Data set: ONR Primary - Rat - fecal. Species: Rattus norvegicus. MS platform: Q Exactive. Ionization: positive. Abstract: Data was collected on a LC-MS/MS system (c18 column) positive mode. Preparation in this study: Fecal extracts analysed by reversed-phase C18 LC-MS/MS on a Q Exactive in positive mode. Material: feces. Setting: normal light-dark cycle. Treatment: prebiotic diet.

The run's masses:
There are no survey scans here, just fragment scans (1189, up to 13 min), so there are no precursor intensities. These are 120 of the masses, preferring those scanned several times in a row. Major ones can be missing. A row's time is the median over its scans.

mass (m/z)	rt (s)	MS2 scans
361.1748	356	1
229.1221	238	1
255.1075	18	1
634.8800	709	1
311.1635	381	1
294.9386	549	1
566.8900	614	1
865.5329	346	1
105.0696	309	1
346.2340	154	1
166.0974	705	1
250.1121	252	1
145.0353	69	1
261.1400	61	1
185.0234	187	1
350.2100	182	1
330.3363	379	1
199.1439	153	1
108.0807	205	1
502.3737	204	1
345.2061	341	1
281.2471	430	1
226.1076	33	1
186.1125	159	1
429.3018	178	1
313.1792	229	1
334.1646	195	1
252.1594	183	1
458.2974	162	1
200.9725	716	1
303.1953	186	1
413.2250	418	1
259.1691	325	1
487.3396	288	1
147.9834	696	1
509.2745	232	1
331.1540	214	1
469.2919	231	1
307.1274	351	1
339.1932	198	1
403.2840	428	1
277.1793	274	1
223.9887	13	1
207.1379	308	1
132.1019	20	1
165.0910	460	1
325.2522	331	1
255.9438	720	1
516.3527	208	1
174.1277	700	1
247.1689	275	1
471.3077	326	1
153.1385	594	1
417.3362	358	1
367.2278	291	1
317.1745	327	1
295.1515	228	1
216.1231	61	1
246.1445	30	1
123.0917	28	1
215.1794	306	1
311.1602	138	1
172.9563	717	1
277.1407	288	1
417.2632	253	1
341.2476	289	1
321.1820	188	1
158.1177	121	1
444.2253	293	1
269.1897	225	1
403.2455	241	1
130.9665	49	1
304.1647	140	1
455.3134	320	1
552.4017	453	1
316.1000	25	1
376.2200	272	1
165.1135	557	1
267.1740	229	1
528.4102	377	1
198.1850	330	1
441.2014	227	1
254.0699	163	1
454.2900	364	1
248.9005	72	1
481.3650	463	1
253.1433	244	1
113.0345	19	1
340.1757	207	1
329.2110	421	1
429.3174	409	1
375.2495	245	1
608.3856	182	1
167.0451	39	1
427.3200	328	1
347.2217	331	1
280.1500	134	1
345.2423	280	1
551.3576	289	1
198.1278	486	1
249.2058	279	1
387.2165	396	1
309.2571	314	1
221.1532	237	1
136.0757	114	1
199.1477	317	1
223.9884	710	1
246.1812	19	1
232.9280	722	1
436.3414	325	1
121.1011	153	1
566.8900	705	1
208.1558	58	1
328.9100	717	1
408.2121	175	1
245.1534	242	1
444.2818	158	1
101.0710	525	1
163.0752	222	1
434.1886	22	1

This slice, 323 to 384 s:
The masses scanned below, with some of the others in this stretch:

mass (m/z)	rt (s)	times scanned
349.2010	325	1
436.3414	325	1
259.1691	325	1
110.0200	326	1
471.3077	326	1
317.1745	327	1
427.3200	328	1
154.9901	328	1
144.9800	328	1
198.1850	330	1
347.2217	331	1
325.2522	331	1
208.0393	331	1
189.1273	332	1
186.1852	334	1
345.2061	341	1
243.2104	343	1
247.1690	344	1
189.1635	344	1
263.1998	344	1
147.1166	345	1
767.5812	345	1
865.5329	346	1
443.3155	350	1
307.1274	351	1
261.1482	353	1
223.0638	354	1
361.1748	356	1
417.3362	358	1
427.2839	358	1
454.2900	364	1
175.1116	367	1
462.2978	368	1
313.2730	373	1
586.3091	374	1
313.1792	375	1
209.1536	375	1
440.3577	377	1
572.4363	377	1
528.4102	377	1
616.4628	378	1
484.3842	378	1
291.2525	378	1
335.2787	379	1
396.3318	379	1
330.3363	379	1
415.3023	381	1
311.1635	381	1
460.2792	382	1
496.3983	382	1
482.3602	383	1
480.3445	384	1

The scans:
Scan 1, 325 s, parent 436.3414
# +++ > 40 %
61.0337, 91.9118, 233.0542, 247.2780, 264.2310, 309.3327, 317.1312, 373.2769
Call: Tentative composition C26H46NO4+.

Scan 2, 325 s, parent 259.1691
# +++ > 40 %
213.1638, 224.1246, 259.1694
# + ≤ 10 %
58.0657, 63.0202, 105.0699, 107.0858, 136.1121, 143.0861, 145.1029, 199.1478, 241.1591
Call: Ion formula C17H23O2+; adduct and structure open. (p = 1.00).
Peak formulas, by exact mass:
  259.1694: precursor
  241.1591: C17H21O+ loss of H2O
  213.1638: C16H21+ loss of CH2O2
  199.1478: C15H19+ loss of C2H4O2
  143.0861: C11H11+
  107.0858: C8H11+
  105.0699: C8H9+
Ranked candidates:
  C=C1CCC2C(OC(=O)C23CC3C)C2C(=C)CCC12 as [M+H]+ 7%
  C=C1CCCC2(C)CC3OC(=O)C4(CC4C)C3CC12O as [M+H-H2O]+ 4%
  other 89%

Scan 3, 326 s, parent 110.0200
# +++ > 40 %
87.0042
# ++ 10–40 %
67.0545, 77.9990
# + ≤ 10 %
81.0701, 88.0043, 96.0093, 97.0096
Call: Unknown.

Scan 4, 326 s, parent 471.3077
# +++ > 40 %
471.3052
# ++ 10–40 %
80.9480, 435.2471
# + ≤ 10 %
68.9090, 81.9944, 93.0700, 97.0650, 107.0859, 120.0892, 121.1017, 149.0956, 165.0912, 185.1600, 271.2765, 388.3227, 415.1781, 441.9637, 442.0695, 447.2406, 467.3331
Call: Small ions: 121.1017 C9H13+, 107.0859 C8H11+, 97.0650 C6H9O+, 93.0700 C7H9+.

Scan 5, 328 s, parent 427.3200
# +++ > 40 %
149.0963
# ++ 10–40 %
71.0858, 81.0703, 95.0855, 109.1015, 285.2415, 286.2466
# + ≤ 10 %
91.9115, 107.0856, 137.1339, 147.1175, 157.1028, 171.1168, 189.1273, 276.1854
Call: Tentative composition C28H43O3+. (p = 0.74).
Peak formulas, by exact mass:
  285.2415: C17H33O3+
  189.1273: C13H17O+
  171.1168: C13H15+
  149.0963: C10H13O+
  147.1175: C11H15+
  109.1015: C8H13+
  107.0856: C8H11+
  95.0855: C7H11+
  81.0703: C6H9+
  71.0858: C5H11+
Ranked candidates for C28H42O3 [M+H]+:
  5,8-Epidioxyergosta-6,9(11),22-trien-3-ol, CC(C)C(C)C=CC(C)C1CCC2C34C=CC5(CC(O)CCC5(C)C3=CCC12C)OO4 19%
  other 81%

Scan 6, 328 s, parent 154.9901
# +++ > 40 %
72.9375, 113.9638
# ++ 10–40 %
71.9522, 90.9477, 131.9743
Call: Reads as inorganic or metal-containing ion. (p = 0.80)

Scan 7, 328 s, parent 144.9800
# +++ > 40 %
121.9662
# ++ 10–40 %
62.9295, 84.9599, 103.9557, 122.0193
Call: Reads as inorganic or metal-containing ion. (p = 0.80)

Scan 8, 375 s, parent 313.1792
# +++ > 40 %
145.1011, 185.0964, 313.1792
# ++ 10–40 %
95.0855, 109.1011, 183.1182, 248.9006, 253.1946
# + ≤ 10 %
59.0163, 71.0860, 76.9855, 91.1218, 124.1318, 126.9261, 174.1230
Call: Tentative composition C20H25O3+. (p = 0.84).
Peak formulas, by exact mass:
  313.1792: precursor
  185.0964: C13H13O+
  145.1011: C11H13+
  109.1011: C8H13+
  95.0855: C7H11+
  71.0860: C5H11+

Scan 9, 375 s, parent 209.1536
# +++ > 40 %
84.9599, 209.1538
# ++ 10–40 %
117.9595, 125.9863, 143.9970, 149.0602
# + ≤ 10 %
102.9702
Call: Ion formula C13H21O2+; adduct and structure open. This scan alone may not settle the call. Much of the strong signal is not assigned to this ion.

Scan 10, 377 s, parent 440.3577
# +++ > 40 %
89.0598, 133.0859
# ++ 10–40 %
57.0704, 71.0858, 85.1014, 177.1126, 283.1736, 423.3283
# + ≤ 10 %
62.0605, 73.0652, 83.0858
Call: Tentatively CCCCCCCCCCOCCOCCOCCOCCOCCOCCO or a related isomer (C22H46O7, [M+NH4]+). (p = 0.63).
Peak formulas, by exact mass:
  177.1126: C8H17O4+
  133.0859: C6H13O3+
  89.0598: C4H9O2+
  85.1014: C6H13+
  83.0858: C6H11+
  73.0652: C4H9O+
  71.0858: C5H11+
  57.0704: C4H9+

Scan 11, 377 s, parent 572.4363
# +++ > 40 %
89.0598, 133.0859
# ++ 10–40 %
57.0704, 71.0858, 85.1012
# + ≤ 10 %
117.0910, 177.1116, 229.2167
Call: Tentatively CCCCCCCCCCOCCOCCOCCOCCOCCOCCOCCOCCOCCO or a related isomer (C28H58O10, [M+NH4]+). (p = 0.53). Likely class: Organooxygen compounds.
Peak formulas, by exact mass:
  229.2167: C14H29O2+
  177.1116: C8H17O4+
  133.0859: C6H13O3+
  117.0910: C6H13O2+
  89.0598: C4H9O2+
  85.1012: C6H13+
  71.0858: C5H11+
  57.0704: C4H9+

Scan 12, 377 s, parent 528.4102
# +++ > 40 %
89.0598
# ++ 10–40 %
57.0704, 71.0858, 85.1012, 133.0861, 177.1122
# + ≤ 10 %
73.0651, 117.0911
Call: Likely CCCCCCCCCCOCCOCCOCCOCCOCCOCCOCCOCCO or a close isomer (C26H54O9, [M+NH4]+). (p = 0.71).
Peak formulas, by exact mass:
  177.1122: C8H17O4+
  133.0861: C6H13O3+
  117.0911: C6H13O2+
  89.0598: C4H9O2+
  85.1012: C6H13+
  73.0651: C4H9O+
  71.0858: C5H11+
  57.0704: C4H9+

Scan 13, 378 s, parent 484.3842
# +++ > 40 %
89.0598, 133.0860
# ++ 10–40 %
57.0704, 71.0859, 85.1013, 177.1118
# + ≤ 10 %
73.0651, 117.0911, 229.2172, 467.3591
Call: Tentatively CCCCCCCCCCOCCOCCOCCOCCOCCOCCOCCO or a related isomer (C24H50O8, [M+NH4]+). (p = 0.68).
Peak formulas, by exact mass:
  467.3591: C24H51O8+ loss of NH3
  229.2172: C14H29O2+
  177.1118: C8H17O4+
  133.0860: C6H13O3+
  117.0911: C6H13O2+
  89.0598: C4H9O2+
  85.1013: C6H13+
  73.0651: C4H9O+
  71.0859: C5H11+
  57.0704: C4H9+

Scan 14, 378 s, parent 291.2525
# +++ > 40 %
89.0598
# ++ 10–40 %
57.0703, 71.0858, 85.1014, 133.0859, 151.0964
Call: Tentatively 2-[2-(2-decoxyethoxy)ethoxy]ethanol, CCCCCCCCCCOCCOCCOCCO or a related isomer (C16H34O4, [M+H]+). (p = 0.54).
Peak formulas, by exact mass:
  151.0964: C6H15O4+
  85.1014: C6H13+
  71.0858: C5H11+
  57.0703: C4H9+

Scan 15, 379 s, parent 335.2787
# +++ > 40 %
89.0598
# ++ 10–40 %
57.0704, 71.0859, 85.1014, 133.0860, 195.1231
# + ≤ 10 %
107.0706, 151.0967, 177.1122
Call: Tentatively 2-[2-[2-(2-decoxyethoxy)ethoxy]ethoxy]ethanol, CCCCCCCCCCOCCOCCOCCOCCO or a related isomer (C18H38O5, [M+H]+). (p = 0.70).
Peak formulas, by exact mass:
  195.1231: C8H19O5+
  151.0967: C6H15O4+
  107.0706: C4H11O3+
  85.1014: C6H13+
  71.0859: C5H11+
  57.0704: C4H9+

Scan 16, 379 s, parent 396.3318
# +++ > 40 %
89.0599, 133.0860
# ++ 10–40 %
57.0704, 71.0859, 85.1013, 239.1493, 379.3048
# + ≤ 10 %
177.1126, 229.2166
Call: Tentatively 2-[2-[2-[2-(2-decoxyethoxy)ethoxy]ethoxy]ethoxy]ethanol, CCCCCCCCCCOCCOCCOCCOCCOCCO or a related isomer (C20H42O6, [M+NH4]+). (p = 0.53).
Peak formulas, by exact mass:
  379.3048: C20H43O6+ loss of NH3
  239.1493: C10H23O6+
  177.1126: C8H17O4+
  133.0860: C6H13O3+
  89.0599: C4H9O2+
  85.1013: C6H13+
  71.0859: C5H11+
  57.0704: C4H9+

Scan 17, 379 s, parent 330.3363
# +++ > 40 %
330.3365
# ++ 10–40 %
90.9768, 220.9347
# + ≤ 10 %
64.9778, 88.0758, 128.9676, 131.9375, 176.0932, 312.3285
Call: Tentative composition C20H44NO2+. This scan alone may not settle the call.

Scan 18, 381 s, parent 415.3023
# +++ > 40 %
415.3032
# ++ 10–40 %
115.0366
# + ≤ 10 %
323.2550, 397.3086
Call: No confident match or formula.

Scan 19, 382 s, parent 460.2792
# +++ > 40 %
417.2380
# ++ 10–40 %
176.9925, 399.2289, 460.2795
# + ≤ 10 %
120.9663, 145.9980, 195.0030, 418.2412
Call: Tentatively the lipid LPE O-16:1 (C21H44NO6P, [M+Na]+). (p = 0.54).
Peak formulas, by exact mass:
  460.2795: precursor
  417.2380: C19H39NaO6P+ loss of C2H5N
  399.2289: C19H37NaO5P+ loss of C2H7NO
  195.0030: C3H9NaO6P+
  176.9925: C3H7NaO5P+
  145.9980: C2H6NNaO3P+

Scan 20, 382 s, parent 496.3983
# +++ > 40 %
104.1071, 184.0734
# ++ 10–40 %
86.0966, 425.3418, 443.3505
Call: Small ions: 104.1071 C5H14NO+, 86.0966 C5H12N+. Often a marker: 104.1071 (choline); isomers are possible.

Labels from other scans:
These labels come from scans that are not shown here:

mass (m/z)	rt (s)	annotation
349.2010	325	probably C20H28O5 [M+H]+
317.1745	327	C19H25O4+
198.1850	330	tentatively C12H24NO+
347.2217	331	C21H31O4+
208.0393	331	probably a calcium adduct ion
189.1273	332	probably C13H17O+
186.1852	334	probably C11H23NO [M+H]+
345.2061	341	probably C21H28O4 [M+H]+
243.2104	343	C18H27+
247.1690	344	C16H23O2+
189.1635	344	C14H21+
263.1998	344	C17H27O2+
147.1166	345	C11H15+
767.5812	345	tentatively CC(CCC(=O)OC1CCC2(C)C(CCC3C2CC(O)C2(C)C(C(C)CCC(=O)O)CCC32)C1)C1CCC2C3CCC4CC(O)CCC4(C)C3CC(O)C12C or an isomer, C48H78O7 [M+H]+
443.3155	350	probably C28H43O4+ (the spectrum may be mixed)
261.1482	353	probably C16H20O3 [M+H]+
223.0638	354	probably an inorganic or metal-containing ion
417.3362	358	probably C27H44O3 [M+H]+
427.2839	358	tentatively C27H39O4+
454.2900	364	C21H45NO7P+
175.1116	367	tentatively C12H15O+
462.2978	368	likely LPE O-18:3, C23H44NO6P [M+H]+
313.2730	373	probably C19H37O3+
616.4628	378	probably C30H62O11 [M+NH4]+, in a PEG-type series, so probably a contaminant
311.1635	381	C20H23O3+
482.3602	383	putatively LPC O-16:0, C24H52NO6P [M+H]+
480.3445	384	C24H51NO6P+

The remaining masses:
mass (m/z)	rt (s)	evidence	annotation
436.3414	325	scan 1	tentatively C26H46NO4+
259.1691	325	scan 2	C17H23O2+
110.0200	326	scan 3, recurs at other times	no label (perhaps background, or a peak's tail)
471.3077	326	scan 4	no label
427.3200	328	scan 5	tentatively C28H43O3+
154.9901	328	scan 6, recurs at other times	probably an inorganic or metal-containing ion (perhaps background, or a peak's tail)
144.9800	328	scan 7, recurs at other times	probably an inorganic or metal-containing ion (perhaps background, or a peak's tail)
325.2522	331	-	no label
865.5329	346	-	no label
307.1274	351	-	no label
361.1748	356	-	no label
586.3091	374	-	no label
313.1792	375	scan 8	tentatively C20H25O3+
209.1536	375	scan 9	probably C13H21O2+ (the spectrum may be mixed)
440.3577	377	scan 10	tentatively CCCCCCCCCCOCCOCCOCCOCCOCCOCCO or an isomer, C22H46O7 [M+NH4]+, usually a lab contaminant
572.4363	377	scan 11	tentatively CCCCCCCCCCOCCOCCOCCOCCOCCOCCOCCOCCOCCO or an isomer, C28H58O10 [M+NH4]+, usually a lab contaminant
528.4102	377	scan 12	likely CCCCCCCCCCOCCOCCOCCOCCOCCOCCOCCOCCO or an isomer, C26H54O9 [M+NH4]+, usually a lab contaminant
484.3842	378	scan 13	tentatively CCCCCCCCCCOCCOCCOCCOCCOCCOCCOCCO or an isomer, C24H50O8 [M+NH4]+, usually a lab contaminant
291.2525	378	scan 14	tentatively 2-[2-(2-decoxyethoxy)ethoxy]ethanol or an isomer, C16H34O4 [M+H]+, usually a lab contaminant
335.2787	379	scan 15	tentatively 2-[2-[2-(2-decoxyethoxy)ethoxy]ethoxy]ethanol or an isomer, C18H38O5 [M+H]+, usually a lab contaminant
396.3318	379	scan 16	tentatively 2-[2-[2-[2-(2-decoxyethoxy)ethoxy]ethoxy]ethoxy]ethanol or an isomer, C20H42O6 [M+NH4]+, usually a lab contaminant
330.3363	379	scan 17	tentatively C20H44NO2+
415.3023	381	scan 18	no label
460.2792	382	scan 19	tentatively LPE O-16:1, C21H44NO6P [M+Na]+
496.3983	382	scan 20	no label